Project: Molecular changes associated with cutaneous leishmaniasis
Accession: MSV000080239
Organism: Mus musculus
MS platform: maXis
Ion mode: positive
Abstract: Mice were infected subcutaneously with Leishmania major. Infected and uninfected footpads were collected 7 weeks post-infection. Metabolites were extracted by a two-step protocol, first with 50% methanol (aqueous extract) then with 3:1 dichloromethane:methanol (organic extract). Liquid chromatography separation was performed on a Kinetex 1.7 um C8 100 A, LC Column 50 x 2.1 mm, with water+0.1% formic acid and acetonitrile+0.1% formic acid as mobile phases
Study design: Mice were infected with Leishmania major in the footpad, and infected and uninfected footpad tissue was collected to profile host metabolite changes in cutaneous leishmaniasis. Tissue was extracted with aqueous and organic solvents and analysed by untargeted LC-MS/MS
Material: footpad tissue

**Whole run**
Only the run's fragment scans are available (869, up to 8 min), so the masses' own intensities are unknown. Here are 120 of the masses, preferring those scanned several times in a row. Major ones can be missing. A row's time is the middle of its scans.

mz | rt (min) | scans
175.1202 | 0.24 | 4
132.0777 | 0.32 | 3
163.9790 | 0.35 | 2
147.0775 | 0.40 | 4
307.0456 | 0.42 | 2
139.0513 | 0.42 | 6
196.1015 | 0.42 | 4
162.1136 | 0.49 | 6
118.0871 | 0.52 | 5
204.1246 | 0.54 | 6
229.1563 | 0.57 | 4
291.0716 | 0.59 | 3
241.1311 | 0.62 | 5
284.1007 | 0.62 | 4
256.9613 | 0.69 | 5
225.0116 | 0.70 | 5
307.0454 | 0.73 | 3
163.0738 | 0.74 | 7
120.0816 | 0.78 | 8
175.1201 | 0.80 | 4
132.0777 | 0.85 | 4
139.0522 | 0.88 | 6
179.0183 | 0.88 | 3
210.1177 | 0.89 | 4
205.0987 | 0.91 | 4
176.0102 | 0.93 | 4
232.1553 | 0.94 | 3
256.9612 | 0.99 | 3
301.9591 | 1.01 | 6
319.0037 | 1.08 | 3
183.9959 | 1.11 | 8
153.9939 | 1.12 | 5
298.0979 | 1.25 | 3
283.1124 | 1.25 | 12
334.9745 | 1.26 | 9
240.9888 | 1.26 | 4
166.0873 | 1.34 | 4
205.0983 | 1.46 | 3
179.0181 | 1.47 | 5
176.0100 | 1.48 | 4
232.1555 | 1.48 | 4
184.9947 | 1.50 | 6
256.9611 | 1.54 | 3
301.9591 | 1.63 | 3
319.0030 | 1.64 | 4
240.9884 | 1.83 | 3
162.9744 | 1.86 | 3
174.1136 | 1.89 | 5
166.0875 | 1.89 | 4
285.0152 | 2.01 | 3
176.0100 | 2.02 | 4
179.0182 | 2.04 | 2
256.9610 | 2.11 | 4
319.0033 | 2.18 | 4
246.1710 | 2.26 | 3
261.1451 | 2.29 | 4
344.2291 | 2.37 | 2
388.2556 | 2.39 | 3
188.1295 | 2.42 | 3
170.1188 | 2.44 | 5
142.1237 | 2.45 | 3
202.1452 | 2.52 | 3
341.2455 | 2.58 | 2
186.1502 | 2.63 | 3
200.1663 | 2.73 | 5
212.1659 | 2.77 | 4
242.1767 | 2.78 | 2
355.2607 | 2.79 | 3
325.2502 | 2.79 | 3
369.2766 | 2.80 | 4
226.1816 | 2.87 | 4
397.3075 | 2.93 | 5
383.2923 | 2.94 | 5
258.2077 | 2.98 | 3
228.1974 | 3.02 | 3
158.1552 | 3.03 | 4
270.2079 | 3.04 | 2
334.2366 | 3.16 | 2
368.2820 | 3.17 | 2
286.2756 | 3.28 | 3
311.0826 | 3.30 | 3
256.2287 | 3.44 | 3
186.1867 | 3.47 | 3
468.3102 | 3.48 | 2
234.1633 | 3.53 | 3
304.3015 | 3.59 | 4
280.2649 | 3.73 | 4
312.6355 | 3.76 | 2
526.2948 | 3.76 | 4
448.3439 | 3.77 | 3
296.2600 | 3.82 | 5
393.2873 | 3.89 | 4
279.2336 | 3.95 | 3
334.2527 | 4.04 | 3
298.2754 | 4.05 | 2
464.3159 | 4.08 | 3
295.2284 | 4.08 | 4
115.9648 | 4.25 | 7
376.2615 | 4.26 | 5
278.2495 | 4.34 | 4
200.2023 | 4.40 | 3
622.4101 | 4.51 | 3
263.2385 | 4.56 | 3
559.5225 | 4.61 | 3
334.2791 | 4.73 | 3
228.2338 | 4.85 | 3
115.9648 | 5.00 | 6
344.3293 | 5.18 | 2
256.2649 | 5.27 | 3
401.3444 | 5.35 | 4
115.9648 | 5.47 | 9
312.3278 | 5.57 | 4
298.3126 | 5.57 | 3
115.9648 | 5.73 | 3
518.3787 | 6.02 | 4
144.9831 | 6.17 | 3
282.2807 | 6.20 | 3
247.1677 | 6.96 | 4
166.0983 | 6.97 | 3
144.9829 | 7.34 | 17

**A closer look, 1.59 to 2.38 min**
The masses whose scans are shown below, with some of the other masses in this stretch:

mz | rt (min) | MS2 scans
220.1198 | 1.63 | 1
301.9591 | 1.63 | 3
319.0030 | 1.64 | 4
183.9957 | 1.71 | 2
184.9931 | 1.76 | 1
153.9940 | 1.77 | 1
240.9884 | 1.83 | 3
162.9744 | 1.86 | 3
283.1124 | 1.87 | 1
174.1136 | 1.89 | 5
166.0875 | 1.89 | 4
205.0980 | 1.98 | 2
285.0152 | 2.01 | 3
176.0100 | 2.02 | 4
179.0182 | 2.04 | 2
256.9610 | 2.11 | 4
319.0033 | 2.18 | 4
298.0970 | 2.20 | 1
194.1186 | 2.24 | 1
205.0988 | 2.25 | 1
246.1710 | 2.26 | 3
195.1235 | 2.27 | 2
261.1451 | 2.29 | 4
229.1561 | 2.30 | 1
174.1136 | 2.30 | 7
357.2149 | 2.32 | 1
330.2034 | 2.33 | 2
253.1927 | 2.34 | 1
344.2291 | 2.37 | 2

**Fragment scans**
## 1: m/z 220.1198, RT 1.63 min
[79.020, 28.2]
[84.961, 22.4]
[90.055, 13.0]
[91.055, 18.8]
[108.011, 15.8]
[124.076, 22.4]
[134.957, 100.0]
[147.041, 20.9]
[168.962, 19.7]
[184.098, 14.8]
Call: Losses from the precursor: 2 H2O to 184.098. Tentative composition C9H18NO5+. A better scan would help confirm this. Some main peaks are unassigned, so the spectrum may be mixed.

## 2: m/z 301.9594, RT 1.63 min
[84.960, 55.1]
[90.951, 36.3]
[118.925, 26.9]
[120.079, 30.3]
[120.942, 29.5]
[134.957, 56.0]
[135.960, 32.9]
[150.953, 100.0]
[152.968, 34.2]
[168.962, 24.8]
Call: Unknown.

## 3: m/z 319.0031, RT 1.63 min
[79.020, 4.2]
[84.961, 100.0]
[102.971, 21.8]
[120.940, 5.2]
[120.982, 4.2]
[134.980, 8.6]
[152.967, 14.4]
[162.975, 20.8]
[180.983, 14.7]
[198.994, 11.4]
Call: Likely inorganic or metal-containing ion. A better scan would help confirm this.

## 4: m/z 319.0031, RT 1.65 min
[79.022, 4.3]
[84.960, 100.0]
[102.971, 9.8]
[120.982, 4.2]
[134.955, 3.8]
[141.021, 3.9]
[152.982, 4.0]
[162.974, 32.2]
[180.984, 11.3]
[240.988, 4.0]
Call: Likely inorganic or metal-containing ion. A better scan would help confirm this.

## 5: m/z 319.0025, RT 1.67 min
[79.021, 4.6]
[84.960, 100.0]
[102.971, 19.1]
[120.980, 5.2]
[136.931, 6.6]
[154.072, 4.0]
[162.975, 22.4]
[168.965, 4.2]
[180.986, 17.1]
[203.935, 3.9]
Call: Likely inorganic or metal-containing ion. A better scan would help confirm this.

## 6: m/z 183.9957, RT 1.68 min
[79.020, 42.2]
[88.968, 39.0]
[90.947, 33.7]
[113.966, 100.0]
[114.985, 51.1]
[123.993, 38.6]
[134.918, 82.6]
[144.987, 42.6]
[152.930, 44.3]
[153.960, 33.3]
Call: Likely inorganic or metal-containing ion. A better scan would help confirm this.

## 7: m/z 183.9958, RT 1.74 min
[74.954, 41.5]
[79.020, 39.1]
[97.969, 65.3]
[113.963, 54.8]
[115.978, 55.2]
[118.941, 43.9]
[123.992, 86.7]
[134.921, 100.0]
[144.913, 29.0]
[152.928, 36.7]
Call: Likely inorganic or metal-containing ion. A better scan would help confirm this.

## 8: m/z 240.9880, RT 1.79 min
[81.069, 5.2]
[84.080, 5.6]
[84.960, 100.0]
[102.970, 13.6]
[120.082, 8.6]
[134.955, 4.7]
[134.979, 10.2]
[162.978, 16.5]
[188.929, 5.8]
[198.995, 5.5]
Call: Likely inorganic or metal-containing ion. A better scan would help confirm this.

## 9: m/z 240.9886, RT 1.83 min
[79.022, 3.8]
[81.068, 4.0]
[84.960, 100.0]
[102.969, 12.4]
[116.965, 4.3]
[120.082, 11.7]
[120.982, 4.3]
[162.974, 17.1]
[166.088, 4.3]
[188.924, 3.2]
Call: Likely inorganic or metal-containing ion.

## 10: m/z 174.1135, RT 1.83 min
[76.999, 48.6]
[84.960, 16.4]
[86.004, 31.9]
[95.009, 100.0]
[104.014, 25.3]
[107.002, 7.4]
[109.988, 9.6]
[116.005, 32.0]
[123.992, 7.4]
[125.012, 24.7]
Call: Tentative composition C8H16NO3+. A better scan would help confirm this. Some main peaks are unassigned, so the spectrum may be mixed.

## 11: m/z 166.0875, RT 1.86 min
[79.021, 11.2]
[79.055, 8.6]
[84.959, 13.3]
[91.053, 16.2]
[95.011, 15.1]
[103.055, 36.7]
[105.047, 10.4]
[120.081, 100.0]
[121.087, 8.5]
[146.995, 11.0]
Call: C9H12NO2+; most likely C9H11NO2 as [M+H]+. No structure assigned.
Candidates for C9H11NO2 [M+H]+, with the chance of each: Phenylalanine, NC(Cc1ccccc1)C(=O)O: 0.10; other: 0.90

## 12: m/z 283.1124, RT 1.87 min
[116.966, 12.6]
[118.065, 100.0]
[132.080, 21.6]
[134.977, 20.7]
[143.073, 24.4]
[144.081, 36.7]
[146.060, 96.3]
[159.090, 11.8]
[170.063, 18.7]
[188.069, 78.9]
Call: Formula candidates: C13H19N2O3S+ 0.11.

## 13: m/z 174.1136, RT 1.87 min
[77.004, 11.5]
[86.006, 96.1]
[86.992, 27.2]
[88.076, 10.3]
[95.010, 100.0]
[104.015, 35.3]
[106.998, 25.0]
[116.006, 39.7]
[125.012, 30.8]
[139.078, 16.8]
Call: Tentative composition C8H16NO3+. A better scan would help confirm this. Some main peaks are unassigned, so the spectrum may be mixed.

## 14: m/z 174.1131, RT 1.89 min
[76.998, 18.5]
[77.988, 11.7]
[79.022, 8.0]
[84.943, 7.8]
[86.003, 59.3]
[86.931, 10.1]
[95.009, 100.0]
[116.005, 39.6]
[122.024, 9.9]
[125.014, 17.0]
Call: Tentative composition C8H16NO3+. A better scan would help confirm this. Some main peaks are unassigned, so the spectrum may be mixed.

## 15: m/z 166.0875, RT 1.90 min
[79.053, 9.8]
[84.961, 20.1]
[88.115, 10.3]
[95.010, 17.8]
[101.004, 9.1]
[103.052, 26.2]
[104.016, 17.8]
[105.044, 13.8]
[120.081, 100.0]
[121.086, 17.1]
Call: Losses from the precursor: CH2O2 to 120.081. C9H12NO2+; most likely C9H11NO2 as [M+H]+. No structure assigned. Some main peaks are unassigned, so the spectrum may be mixed.

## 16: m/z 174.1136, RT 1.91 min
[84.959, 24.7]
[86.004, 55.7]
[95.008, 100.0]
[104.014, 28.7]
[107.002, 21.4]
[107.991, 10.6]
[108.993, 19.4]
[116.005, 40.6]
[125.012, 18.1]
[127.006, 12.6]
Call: Tentative composition C8H16NO3+. A better scan would help confirm this. Some main peaks are unassigned, so the spectrum may be mixed.

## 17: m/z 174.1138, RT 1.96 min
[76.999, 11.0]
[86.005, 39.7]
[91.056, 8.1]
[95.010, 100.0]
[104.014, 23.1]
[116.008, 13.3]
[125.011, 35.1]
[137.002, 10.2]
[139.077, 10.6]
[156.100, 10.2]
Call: Losses from the precursor: H2O + NH3 to 139.077. Tentative composition C8H16NO3+. A better scan would help confirm this. Some main peaks are unassigned, so the spectrum may be mixed.

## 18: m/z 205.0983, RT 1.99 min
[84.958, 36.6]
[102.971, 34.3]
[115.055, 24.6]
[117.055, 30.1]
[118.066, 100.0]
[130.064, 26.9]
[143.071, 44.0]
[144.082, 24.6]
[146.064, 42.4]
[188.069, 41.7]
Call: [M+H]+ of C11H12N2O2; a weak lead is Tryptophan, NC(Cc1c[nH]c2ccccc12)C(=O)O or something close to it. Some main peaks are unassigned, so the spectrum may be mixed.

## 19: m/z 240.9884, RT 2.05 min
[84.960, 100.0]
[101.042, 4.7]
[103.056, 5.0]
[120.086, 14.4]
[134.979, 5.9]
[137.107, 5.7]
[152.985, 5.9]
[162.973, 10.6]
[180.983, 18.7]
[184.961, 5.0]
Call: Likely inorganic or metal-containing ion.

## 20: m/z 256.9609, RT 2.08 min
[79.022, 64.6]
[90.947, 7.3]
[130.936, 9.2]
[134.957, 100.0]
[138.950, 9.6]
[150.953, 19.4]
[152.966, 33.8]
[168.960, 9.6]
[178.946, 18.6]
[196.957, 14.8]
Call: Likely inorganic or metal-containing ion.

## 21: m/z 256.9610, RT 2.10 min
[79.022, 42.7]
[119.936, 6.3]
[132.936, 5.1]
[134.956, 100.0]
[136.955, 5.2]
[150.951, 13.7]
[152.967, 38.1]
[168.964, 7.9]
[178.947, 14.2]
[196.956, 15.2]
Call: Likely inorganic or metal-containing ion.

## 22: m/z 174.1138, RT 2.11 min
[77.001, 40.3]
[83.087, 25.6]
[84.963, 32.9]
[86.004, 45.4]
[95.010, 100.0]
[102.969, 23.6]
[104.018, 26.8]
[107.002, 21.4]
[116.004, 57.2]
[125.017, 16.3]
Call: Tentative composition C8H16NO3+. A better scan would help confirm this. Some main peaks are unassigned, so the spectrum may be mixed.

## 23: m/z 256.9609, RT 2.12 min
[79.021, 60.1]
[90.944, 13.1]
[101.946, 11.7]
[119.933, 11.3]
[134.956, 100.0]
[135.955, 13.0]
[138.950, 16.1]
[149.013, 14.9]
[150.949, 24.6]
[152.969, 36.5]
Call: Likely inorganic or metal-containing ion.

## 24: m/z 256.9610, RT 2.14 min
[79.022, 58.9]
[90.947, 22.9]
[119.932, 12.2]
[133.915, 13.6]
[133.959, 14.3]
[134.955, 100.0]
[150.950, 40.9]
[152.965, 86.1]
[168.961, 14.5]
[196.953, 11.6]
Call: Likely inorganic or metal-containing ion.

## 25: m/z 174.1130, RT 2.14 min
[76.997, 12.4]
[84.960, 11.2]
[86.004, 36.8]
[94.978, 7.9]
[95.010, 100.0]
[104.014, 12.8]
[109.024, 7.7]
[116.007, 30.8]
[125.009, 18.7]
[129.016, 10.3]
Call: Tentative composition C8H16NO3+. A better scan would help confirm this. Some main peaks are unassigned, so the spectrum may be mixed.

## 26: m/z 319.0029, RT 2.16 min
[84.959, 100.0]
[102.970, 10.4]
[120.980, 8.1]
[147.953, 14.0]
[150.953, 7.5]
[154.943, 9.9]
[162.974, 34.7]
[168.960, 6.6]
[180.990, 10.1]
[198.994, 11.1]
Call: Formula candidates: C8H12N2NaO6S2+ 0.13.

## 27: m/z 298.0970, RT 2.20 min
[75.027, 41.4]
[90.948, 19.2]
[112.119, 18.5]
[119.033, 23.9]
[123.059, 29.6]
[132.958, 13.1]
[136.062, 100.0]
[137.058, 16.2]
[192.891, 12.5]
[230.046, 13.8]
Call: [M+H]+ of C11H15N5O3S; a weak lead is 5'-methylthioadenosine, CSCC1OC(n2cnc3c(N)ncnc32)C(O)C1O or something close to it. Class: 5'-deoxyribonucleosides.
Candidates for C11H15N5O3S [M+H]+, with the chance of each: 5'-methylthioadenosine, CSCC1OC(n2cnc3c(N)ncnc32)C(O)C1O: 0.35; other: 0.65

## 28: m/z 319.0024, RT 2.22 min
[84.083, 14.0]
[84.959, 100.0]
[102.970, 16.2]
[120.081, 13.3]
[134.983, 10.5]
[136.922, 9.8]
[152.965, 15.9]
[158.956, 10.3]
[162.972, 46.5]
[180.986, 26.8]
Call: Low-mass fragments fit 84.083 C5H10N+.

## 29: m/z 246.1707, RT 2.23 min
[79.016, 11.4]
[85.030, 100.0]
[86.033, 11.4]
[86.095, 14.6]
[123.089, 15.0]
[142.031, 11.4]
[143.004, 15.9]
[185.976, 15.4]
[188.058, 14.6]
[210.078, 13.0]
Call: Ion formula C12H24NO4+; adduct and structure open. Some main peaks are unassigned, so the spectrum may be mixed.

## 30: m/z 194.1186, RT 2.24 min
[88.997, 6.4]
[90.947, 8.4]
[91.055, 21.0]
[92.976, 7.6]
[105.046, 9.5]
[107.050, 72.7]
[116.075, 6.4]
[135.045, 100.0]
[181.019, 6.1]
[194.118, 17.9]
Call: Losses from the precursor: C3H9N to 135.045. Ion formula C11H16NO2+; adduct and structure open. A better scan would help confirm this.

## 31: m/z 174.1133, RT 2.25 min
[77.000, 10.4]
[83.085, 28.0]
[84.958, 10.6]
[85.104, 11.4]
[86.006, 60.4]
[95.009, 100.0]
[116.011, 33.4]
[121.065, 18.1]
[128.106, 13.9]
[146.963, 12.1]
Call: Tentative composition C8H16NO3+. A better scan would help confirm this. Some main peaks are unassigned, so the spectrum may be mixed.

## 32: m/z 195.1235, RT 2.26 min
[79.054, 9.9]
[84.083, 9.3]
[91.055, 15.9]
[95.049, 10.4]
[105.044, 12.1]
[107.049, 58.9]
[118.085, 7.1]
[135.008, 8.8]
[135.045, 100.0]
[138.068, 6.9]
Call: Low-mass fragments fit 118.085 C5H12NO2+. Formula candidates: C9H15N4O+ 0.19.

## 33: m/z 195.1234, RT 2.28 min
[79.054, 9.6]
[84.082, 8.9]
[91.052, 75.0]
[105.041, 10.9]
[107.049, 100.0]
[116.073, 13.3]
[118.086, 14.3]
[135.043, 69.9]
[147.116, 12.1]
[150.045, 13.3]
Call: Low-mass fragments fit 118.086 C5H12NO2+, 116.073 C5H10NO2+, 84.082 C5H10N+.

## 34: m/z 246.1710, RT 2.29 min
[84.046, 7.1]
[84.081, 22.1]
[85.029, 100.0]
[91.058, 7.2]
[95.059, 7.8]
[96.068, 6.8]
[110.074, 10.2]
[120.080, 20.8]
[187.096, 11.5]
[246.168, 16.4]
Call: Losses from the precursor: C3H9N to 187.096. Tentative composition C12H24NO4+.

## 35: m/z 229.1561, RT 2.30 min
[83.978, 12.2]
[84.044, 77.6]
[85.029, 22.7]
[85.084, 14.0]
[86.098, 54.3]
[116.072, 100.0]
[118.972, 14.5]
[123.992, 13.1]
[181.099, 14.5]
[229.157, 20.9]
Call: C11H21N2O3+; most likely C11H20N2O3 as [M+H]+. No structure assigned. Class: Carboxylic acids and derivatives. A better scan would help confirm this.

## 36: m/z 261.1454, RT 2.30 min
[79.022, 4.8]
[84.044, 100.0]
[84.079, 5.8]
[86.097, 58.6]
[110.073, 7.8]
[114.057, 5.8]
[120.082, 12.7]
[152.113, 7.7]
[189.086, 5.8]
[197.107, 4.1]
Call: C11H21N2O5+; most likely C11H20N2O5 as [M+H]+. No structure assigned. Class: Carboxylic acids and derivatives.
Candidates for C11H20N2O5 [M+H]+, with the chance of each: gamma-Glu-Ile, CCC(C)C(NC(=O)CCC(N)C(=O)O)C(=O)O: 0.05; gamma-Glutamylleucine, CC(C)CC(NC(=O)CCC(N)C(=O)O)C(=O)O: 0.05; other: 0.90

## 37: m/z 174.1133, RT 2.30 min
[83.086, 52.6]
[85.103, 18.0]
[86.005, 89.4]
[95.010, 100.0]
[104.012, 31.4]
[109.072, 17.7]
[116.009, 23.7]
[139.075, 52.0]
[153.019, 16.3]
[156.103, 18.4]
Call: Losses from the precursor: H2O to 156.103, H2O + NH3 to 139.075. Tentative composition C8H16NO3+. Some main peaks are unassigned, so the spectrum may be mixed.

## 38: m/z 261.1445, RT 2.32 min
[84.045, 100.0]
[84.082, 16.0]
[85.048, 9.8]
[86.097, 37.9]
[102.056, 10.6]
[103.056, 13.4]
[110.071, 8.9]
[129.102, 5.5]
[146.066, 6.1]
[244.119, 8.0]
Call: C11H21N2O5+; most likely C11H20N2O5 as [M+H]+. No structure assigned. Class: Carboxylic acids and derivatives.
Candidates for C11H20N2O5 [M+H]+, with the chance of each: gamma-Glu-Ile, CCC(C)C(NC(=O)CCC(N)C(=O)O)C(=O)O: 0.06; Glu-Leu, CC(C)CC(NC(=O)C(N)CCC(=O)O)C(=O)O: 0.04; other: 0.90

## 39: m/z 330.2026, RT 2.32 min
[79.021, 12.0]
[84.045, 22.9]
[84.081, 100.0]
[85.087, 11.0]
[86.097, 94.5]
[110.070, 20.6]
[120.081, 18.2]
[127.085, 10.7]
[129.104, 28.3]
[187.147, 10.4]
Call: Low-mass fragments fit 129.104 C6H13N2O+, 86.097 C5H12N+, 84.081 C5H10N+. Often a marker: 86.097 (leucine or isoleucine immonium), 84.081 (lysine or pipecolate immonium); isomers are possible. Formula candidates: C15H28N3O5+ 0.20.

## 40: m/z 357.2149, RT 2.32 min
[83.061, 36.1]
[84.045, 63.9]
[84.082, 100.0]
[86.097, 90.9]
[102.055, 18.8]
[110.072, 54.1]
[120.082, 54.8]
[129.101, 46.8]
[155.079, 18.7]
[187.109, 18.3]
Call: Low-mass fragments fit 102.055 C4H8NO2+, 86.097 C5H12N+, 84.082 C5H10N+, 84.045 C4H6NO+. Often a marker: 86.097 (leucine or isoleucine immonium), 84.082 (lysine or pipecolate immonium), 84.045 (glutamate or glutamine fragment); isomers are possible.

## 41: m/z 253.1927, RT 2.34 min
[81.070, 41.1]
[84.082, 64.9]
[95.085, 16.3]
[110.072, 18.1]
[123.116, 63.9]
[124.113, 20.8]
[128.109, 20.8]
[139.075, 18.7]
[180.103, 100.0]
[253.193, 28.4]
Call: C14H25N2O2+; most likely C14H24N2O2 as [M+H]+. No structure assigned. A better scan would help confirm this.
Candidates for C14H24N2O2 [M+H]+, with the chance of each: CC1CC(=O)N(C2CC(C)(C)NC(C)(C)C2)C1=O: 0.17; 1-(2,2,6,6-tetramethylpiperidin-4-yl)piperidine-2,6-dione, CC1(C)CC(N2C(=O)CCCC2=O)CC(C)(C)N1: 0.15; other: 0.68

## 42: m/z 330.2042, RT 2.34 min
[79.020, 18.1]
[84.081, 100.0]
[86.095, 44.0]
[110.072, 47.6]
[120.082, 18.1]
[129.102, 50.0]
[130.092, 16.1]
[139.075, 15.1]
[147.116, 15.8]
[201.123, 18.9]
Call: Low-mass fragments fit 86.095 C5H12N+, 84.081 C5H10N+. Often a marker: 86.095 (leucine or isoleucine immonium), 84.081 (lysine or pipecolate immonium); isomers are possible.

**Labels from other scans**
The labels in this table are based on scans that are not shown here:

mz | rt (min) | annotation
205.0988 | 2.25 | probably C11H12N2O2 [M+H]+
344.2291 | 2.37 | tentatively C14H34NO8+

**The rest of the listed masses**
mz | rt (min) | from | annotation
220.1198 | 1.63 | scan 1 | tentatively C9H18NO5+ (the spectrum may be mixed)
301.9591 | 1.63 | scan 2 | unlabelled
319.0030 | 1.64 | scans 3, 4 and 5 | probably an inorganic or metal-containing ion
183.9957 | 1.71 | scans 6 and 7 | probably an inorganic or metal-containing ion
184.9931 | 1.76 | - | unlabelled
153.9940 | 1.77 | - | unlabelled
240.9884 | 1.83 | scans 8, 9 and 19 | probably an inorganic or metal-containing ion
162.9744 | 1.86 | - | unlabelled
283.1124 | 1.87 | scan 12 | unlabelled
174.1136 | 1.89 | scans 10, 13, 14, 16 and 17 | tentatively C8H16NO3+ (the spectrum may be mixed)
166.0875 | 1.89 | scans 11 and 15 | probably C9H11NO2 [M+H]+
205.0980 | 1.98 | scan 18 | tentatively Tryptophan or an isomer, C11H12N2O2 [M+H]+ (the spectrum may be mixed)
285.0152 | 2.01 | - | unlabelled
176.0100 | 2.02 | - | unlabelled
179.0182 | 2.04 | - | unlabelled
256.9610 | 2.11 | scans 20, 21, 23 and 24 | probably an inorganic or metal-containing ion
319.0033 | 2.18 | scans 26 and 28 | unlabelled
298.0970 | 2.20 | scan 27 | tentatively 5'-methylthioadenosine or an isomer, C11H15N5O3S [M+H]+
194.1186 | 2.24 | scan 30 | probably C11H16NO2+
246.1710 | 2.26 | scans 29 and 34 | probably C12H24NO4+ (the spectrum may be mixed)
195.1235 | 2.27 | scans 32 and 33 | unlabelled
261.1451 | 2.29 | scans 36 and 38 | probably C11H20N2O5 [M+H]+
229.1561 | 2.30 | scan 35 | probably C11H20N2O3 [M+H]+
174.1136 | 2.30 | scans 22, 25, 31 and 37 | tentatively C8H16NO3+ (the spectrum may be mixed)
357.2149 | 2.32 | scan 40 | unlabelled
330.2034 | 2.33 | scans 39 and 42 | unlabelled
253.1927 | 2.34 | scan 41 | probably C14H24N2O2 [M+H]+